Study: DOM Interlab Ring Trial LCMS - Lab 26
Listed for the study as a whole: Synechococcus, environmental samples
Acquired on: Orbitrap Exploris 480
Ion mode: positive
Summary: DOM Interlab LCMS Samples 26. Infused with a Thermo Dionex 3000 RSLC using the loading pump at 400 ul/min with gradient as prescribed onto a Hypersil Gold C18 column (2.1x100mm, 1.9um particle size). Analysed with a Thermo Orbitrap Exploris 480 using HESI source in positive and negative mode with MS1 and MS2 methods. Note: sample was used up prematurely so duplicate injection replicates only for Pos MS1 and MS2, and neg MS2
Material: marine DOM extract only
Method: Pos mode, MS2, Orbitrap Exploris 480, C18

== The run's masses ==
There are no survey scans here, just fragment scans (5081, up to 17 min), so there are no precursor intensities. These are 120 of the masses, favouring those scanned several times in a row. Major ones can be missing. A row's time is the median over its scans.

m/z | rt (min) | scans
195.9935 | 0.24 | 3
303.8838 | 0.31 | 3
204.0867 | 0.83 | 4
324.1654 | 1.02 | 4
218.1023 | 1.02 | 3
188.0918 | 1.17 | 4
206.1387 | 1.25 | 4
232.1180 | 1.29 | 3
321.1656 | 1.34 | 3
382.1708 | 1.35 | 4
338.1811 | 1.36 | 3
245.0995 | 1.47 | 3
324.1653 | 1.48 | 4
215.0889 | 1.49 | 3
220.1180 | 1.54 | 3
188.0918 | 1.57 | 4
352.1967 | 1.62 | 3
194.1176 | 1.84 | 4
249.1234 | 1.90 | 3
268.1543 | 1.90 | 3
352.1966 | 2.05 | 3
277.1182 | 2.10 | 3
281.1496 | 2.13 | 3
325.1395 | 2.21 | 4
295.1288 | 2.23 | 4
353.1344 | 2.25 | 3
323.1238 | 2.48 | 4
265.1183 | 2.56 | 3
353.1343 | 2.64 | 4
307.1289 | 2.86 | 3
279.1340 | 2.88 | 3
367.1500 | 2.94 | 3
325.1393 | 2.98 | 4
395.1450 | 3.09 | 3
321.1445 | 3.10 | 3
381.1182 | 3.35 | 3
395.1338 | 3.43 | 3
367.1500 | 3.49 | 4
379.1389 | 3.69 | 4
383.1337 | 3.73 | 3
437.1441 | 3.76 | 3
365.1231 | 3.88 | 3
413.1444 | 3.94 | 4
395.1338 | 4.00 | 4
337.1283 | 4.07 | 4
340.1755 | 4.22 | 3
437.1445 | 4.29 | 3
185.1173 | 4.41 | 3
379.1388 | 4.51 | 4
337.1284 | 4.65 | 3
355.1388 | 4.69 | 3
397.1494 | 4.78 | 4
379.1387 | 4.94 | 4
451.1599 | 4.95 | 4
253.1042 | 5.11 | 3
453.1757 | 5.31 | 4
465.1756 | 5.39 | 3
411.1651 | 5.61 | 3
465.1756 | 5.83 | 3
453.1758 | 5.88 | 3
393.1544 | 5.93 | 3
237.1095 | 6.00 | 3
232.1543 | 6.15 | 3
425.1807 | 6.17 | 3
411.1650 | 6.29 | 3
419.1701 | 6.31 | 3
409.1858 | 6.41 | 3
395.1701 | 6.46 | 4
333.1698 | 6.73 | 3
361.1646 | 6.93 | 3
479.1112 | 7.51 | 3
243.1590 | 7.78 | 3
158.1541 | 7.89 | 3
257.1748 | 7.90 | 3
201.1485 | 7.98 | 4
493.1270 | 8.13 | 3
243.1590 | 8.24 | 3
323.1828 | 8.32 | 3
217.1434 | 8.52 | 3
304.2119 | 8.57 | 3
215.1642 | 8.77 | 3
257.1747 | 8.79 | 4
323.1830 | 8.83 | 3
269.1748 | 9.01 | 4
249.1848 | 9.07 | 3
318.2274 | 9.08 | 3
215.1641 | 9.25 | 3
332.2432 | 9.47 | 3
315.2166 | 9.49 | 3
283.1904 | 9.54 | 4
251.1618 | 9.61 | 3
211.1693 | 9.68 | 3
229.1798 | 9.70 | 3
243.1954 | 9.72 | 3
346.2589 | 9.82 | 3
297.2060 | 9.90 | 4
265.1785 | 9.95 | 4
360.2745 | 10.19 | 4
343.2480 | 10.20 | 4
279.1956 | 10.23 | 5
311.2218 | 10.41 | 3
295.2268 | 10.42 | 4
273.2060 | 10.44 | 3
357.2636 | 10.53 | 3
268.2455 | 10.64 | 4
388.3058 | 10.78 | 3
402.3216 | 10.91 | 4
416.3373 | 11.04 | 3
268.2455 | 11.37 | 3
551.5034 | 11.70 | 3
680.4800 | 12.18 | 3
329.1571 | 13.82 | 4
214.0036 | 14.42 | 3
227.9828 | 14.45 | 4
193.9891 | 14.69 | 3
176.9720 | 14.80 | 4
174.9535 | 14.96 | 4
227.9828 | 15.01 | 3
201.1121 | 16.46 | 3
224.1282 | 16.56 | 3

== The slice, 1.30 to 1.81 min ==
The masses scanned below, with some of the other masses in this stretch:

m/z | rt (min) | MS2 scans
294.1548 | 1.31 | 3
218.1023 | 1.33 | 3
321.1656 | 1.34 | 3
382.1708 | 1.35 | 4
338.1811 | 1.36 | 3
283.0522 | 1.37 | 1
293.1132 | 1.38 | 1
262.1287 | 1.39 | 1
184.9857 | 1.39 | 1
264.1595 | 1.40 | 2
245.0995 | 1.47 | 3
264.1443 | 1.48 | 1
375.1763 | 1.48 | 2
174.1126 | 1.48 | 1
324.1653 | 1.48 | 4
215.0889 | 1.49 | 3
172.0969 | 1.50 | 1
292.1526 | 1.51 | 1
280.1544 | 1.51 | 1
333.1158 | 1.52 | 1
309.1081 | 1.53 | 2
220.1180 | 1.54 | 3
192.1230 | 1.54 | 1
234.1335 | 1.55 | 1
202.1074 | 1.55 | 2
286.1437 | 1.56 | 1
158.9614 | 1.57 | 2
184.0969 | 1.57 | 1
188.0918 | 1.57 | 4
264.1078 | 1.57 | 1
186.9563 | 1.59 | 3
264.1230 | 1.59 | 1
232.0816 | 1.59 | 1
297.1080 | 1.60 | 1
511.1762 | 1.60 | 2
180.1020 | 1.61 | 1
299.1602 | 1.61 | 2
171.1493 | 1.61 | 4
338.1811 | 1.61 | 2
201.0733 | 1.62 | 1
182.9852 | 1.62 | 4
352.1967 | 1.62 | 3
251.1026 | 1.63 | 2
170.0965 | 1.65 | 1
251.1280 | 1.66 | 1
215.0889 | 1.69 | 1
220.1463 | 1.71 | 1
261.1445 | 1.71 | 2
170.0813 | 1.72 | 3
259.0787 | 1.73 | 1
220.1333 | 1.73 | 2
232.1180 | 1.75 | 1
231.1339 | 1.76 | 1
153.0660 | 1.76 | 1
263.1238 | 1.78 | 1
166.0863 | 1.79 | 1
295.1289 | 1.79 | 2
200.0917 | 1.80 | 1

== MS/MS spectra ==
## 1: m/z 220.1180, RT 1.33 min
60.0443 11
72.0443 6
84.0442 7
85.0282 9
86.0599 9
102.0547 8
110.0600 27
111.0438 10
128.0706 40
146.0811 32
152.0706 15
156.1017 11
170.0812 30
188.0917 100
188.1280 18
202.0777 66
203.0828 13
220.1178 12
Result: C9H18NO5+; most likely C9H17NO5 as [M+H]+. No structure assigned.
Peaks:
60.0443 C2H6NO+
72.0443 C3H6NO+
84.0442 C4H6NO+
85.0282 C4H5O2+
86.0599 C4H8NO+
102.0547 C4H8NO2+
110.0600 C6H8NO+
111.0438 C6H7O2+
128.0706 C6H10NO2+
146.0811 C6H12NO3+
152.0706 C8H10NO2+
156.1017 C8H14NO2+
170.0812 C8H12NO3+
188.0917 C8H14NO4+
220.1178 precursor

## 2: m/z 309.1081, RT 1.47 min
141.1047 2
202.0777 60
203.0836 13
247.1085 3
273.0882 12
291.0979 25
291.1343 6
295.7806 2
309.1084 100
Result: Ion formula probably C14H17N2O6+. The call may need more than this one scan.

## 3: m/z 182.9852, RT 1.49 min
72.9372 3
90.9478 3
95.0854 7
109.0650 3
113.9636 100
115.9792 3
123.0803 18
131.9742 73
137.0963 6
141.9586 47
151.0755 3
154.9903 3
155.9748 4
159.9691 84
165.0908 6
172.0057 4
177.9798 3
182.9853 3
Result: Likely inorganic or metal-containing ion. A better scan would help confirm this.

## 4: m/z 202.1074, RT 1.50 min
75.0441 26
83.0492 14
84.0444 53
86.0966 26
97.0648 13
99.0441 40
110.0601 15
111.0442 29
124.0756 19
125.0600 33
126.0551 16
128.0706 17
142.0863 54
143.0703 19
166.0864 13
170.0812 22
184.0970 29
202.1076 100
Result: Ion formula C9H16NO4+; adduct and structure open.
Peaks:
75.0441 C3H7O2+
83.0492 C5H7O+
84.0444 C4H6NO+
86.0966 C5H12N+
97.0648 C6H9O+
99.0441 C5H7O2+
110.0601 C6H8NO+
111.0442 C6H7O2+
124.0756 C7H10NO+
125.0600 C7H9O2+
126.0551 C6H8NO2+
128.0706 C6H10NO2+
142.0863 C7H12NO2+
143.0703 C7H11O3+
166.0864 C9H12NO2+
170.0812 C8H12NO3+
184.0970 C9H14NO3+
202.1076 precursor

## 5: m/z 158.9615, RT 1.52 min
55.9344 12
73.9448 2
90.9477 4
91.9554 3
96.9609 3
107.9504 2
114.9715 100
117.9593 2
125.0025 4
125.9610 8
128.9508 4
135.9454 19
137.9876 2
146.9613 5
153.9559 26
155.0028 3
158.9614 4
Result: Likely salt cluster ion.

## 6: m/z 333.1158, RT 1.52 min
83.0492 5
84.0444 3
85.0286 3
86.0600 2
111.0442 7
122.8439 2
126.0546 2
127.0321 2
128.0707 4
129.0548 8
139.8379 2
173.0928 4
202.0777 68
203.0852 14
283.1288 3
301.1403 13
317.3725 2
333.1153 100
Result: Small ions: 129.0548 C6H9O3+, 128.0707 C6H10NO2+, 111.0442 C6H7O2+, 83.0492 C5H7O+.

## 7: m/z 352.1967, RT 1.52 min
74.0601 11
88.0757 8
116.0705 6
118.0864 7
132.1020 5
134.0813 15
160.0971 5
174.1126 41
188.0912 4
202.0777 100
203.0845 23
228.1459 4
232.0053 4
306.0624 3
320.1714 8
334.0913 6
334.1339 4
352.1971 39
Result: C15H30NO8+; most likely C15H29NO8 as [M+H]+. No structure assigned.

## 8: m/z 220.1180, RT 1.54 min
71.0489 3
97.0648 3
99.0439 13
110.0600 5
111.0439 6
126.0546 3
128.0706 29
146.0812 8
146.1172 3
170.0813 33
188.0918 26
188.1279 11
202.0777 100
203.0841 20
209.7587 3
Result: Ion formula C9H18NO5+; adduct and structure open. A better scan would help confirm this.

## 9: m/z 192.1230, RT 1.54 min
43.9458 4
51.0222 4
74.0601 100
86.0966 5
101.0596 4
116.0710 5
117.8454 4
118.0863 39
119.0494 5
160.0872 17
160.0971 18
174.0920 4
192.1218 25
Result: Ion formula C8H18NO4+; adduct and structure open.
Peaks:
74.0601 C3H8NO+
86.0966 C5H12N+
116.0710 C5H10NO2+
118.0863 C5H12NO2+
160.0971 C7H14NO3+
192.1218 precursor

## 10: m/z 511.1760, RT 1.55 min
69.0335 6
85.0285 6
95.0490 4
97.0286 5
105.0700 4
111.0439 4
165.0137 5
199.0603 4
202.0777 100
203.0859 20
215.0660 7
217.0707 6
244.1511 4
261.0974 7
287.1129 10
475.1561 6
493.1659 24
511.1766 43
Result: Formula only (level 4): C22H20F2N10O3, [M+H]+.
Peaks:
69.0335 C4H5O+
85.0285 C4H5O2+
95.0490 C6H7O+
215.0660 C14H9F2+
475.1561 C22H17F2N10O+
493.1659 C22H19F2N10O2+
511.1766 precursor

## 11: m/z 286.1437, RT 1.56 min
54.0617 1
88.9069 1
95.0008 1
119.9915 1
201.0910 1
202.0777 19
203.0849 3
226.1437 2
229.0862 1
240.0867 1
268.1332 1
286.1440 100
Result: Ion formula probably C17H20NO3+.
Peaks:
201.0910 C13H13O2+
229.0862 C14H13O3+
286.1440 precursor

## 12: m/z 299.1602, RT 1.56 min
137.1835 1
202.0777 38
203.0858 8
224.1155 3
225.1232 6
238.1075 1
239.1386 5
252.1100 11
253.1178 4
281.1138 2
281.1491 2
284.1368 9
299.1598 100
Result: Mass differences fit C2H6O to 253.1178, C2H4O2 to 239.1386.

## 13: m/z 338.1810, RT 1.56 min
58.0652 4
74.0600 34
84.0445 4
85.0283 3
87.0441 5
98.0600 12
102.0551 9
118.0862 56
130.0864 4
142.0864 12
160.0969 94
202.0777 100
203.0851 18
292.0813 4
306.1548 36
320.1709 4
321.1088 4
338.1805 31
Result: C14H28NO8+; most likely C14H27NO8 as [M+H]+. No structure assigned. Likely class: Organooxygen compounds.
Peaks:
74.0600 C3H8NO+
87.0441 C4H7O2+
98.0600 C5H8NO+
102.0551 C4H8NO2+
118.0862 C5H12NO2+
142.0864 C7H12NO2+
160.0969 C7H14NO3+
306.1548 C13H24NO7+
338.1805 precursor

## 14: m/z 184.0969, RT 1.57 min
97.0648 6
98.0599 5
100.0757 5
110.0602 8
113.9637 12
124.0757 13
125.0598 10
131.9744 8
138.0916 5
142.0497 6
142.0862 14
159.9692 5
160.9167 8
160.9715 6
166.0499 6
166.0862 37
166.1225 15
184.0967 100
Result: Ion formula C9H14NO3+; adduct and structure open.
Peaks:
97.0648 C6H9O+
98.0599 C5H8NO+
100.0757 C5H10NO+
110.0602 C6H8NO+
124.0757 C7H10NO+
125.0598 C7H9O2+
138.0916 C8H12NO+
142.0497 C6H8NO3+
142.0862 C7H12NO2+
166.0862 C9H12NO2+
184.0967 precursor

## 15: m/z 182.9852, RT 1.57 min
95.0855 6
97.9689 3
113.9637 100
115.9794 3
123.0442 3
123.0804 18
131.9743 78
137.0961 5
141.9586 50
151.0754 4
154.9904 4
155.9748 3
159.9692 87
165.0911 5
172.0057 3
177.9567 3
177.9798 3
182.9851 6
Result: Likely inorganic or metal-containing ion. A better scan would help confirm this.

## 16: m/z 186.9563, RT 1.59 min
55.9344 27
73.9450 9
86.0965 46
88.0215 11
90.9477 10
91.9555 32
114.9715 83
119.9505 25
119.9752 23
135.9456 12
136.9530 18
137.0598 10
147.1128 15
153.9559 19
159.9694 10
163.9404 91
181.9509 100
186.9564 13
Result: Likely inorganic or metal-containing ion.

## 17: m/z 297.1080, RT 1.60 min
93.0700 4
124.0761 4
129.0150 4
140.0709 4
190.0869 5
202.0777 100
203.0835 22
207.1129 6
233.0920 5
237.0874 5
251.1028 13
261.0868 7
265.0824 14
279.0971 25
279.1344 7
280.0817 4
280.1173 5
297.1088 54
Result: Ion formula probably C13H17N2O6+. The call may need more than this one scan.

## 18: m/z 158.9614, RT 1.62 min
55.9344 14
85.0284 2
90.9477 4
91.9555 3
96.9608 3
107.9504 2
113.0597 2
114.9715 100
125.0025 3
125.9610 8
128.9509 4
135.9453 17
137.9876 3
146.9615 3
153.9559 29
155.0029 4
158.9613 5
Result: Likely salt cluster ion.

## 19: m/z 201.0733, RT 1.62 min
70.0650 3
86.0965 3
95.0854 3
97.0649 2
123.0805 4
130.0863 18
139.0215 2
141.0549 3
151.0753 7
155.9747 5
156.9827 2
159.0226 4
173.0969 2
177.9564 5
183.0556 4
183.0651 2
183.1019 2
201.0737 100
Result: Small ions: 70.0650 C4H8N+.

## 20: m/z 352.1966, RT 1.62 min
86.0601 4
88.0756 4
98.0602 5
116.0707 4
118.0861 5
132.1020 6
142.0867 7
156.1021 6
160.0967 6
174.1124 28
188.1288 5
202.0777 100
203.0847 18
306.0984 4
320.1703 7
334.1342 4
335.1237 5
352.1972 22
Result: C15H30NO8+; most likely C15H29NO8 as [M+H]+. No structure assigned. Much of the strong signal is not assigned to this ion.

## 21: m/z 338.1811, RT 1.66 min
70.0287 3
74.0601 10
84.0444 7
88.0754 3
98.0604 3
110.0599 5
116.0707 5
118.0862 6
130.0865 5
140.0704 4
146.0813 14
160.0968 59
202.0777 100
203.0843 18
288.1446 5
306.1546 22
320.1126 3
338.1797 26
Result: C14H28NO8+; most likely C14H27NO8 as [M+H]+. No structure assigned.

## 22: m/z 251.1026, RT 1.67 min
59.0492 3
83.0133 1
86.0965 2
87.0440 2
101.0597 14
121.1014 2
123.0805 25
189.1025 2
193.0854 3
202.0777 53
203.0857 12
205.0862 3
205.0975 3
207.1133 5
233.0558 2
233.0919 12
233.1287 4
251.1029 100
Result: Ion formula probably C12H15N2O4+. The call may need more than this one scan.

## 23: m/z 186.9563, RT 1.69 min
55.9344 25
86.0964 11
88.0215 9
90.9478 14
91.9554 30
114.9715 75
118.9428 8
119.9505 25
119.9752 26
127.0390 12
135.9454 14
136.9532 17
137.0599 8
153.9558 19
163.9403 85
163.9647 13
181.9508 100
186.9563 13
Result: Likely inorganic or metal-containing ion.

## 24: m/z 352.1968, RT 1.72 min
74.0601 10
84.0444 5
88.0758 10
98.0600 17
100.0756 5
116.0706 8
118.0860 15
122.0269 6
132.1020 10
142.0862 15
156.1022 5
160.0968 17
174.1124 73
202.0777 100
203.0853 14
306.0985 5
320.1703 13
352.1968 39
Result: C15H30NO8+; most likely C15H29NO8 as [M+H]+. No structure assigned.
Peaks:
74.0601 C3H8NO+
84.0444 C4H6NO+
88.0758 C4H10NO+
98.0600 C5H8NO+
100.0756 C5H10NO+
116.0706 C5H10NO2+
118.0860 C5H12NO2+
132.1020 C6H14NO2+
142.0862 C7H12NO2+
156.1022 C8H14NO2+
160.0968 C7H14NO3+
174.1124 C8H16NO3+
320.1703 C14H26NO7+
352.1968 precursor

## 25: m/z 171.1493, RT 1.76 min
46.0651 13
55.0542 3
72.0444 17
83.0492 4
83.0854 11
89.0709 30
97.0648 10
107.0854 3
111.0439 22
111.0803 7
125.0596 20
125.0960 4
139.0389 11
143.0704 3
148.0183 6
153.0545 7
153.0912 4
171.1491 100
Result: C9H19N2O+; most likely C9H18N2O as [M+H]+. No structure assigned.
Peaks:
46.0651 C2H8N+
55.0542 C4H7+
72.0444 C3H6NO+
83.0492 C5H7O+
83.0854 C6H11+
89.0709 C3H9N2O+
97.0648 C6H9O+
107.0854 C8H11+
111.0803 C7H11O+
125.0960 C8H13O+
171.1491 precursor

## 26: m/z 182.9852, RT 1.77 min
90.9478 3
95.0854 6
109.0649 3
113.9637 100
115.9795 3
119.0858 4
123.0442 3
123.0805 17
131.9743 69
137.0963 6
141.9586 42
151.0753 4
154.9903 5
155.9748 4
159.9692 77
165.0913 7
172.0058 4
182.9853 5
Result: Likely inorganic or metal-containing ion. A better scan would help confirm this.

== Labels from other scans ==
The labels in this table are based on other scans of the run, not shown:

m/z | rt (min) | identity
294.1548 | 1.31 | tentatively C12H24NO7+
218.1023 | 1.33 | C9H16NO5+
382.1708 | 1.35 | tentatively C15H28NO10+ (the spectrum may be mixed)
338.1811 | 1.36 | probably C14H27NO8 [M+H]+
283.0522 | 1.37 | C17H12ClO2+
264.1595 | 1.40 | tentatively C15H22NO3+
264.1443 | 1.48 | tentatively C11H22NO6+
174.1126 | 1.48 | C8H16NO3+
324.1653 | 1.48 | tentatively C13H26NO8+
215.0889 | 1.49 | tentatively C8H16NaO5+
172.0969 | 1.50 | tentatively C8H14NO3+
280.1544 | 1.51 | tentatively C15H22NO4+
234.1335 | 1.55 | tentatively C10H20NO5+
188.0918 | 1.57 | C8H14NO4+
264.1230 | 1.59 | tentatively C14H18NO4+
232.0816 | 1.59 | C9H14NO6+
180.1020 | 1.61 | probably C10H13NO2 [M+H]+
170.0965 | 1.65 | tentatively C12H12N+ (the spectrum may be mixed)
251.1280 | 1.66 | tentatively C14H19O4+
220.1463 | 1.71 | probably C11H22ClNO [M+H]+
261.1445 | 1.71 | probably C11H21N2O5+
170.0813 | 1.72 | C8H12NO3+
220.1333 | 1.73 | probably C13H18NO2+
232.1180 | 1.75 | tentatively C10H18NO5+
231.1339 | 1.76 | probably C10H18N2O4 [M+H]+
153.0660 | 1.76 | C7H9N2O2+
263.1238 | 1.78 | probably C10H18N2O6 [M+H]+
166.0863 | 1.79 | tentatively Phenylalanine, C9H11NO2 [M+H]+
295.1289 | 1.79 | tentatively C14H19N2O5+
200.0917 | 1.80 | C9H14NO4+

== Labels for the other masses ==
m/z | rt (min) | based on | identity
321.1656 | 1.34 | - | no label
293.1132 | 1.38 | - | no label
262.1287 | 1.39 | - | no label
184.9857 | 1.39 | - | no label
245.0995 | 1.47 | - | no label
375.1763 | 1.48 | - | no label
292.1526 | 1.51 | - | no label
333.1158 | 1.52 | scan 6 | no label
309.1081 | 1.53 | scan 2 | tentatively C14H17N2O6+
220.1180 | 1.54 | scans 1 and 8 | probably C9H17NO5 [M+H]+
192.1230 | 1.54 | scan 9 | C8H18NO4+
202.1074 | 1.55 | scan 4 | C9H16NO4+
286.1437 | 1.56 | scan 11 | tentatively C17H20NO3+
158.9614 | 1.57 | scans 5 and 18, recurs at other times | probably a salt cluster ion (perhaps background, or a peak's tail)
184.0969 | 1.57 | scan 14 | C9H14NO3+
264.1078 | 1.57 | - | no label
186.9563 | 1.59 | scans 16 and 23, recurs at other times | probably an inorganic or metal-containing ion (perhaps background, or a peak's tail)
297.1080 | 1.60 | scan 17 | tentatively C13H17N2O6+
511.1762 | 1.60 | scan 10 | probably C22H20F2N10O3 [M+H]+
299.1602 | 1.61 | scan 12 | no label
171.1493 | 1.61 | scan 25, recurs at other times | probably C9H18N2O [M+H]+ (perhaps background, or a peak's tail)
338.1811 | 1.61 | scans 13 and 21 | probably C14H27NO8 [M+H]+
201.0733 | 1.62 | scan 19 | no label
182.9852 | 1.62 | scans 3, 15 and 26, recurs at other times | probably an inorganic or metal-containing ion (perhaps background, or a peak's tail)
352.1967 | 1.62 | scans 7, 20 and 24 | probably C15H29NO8 [M+H]+
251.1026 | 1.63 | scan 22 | tentatively C12H15N2O4+
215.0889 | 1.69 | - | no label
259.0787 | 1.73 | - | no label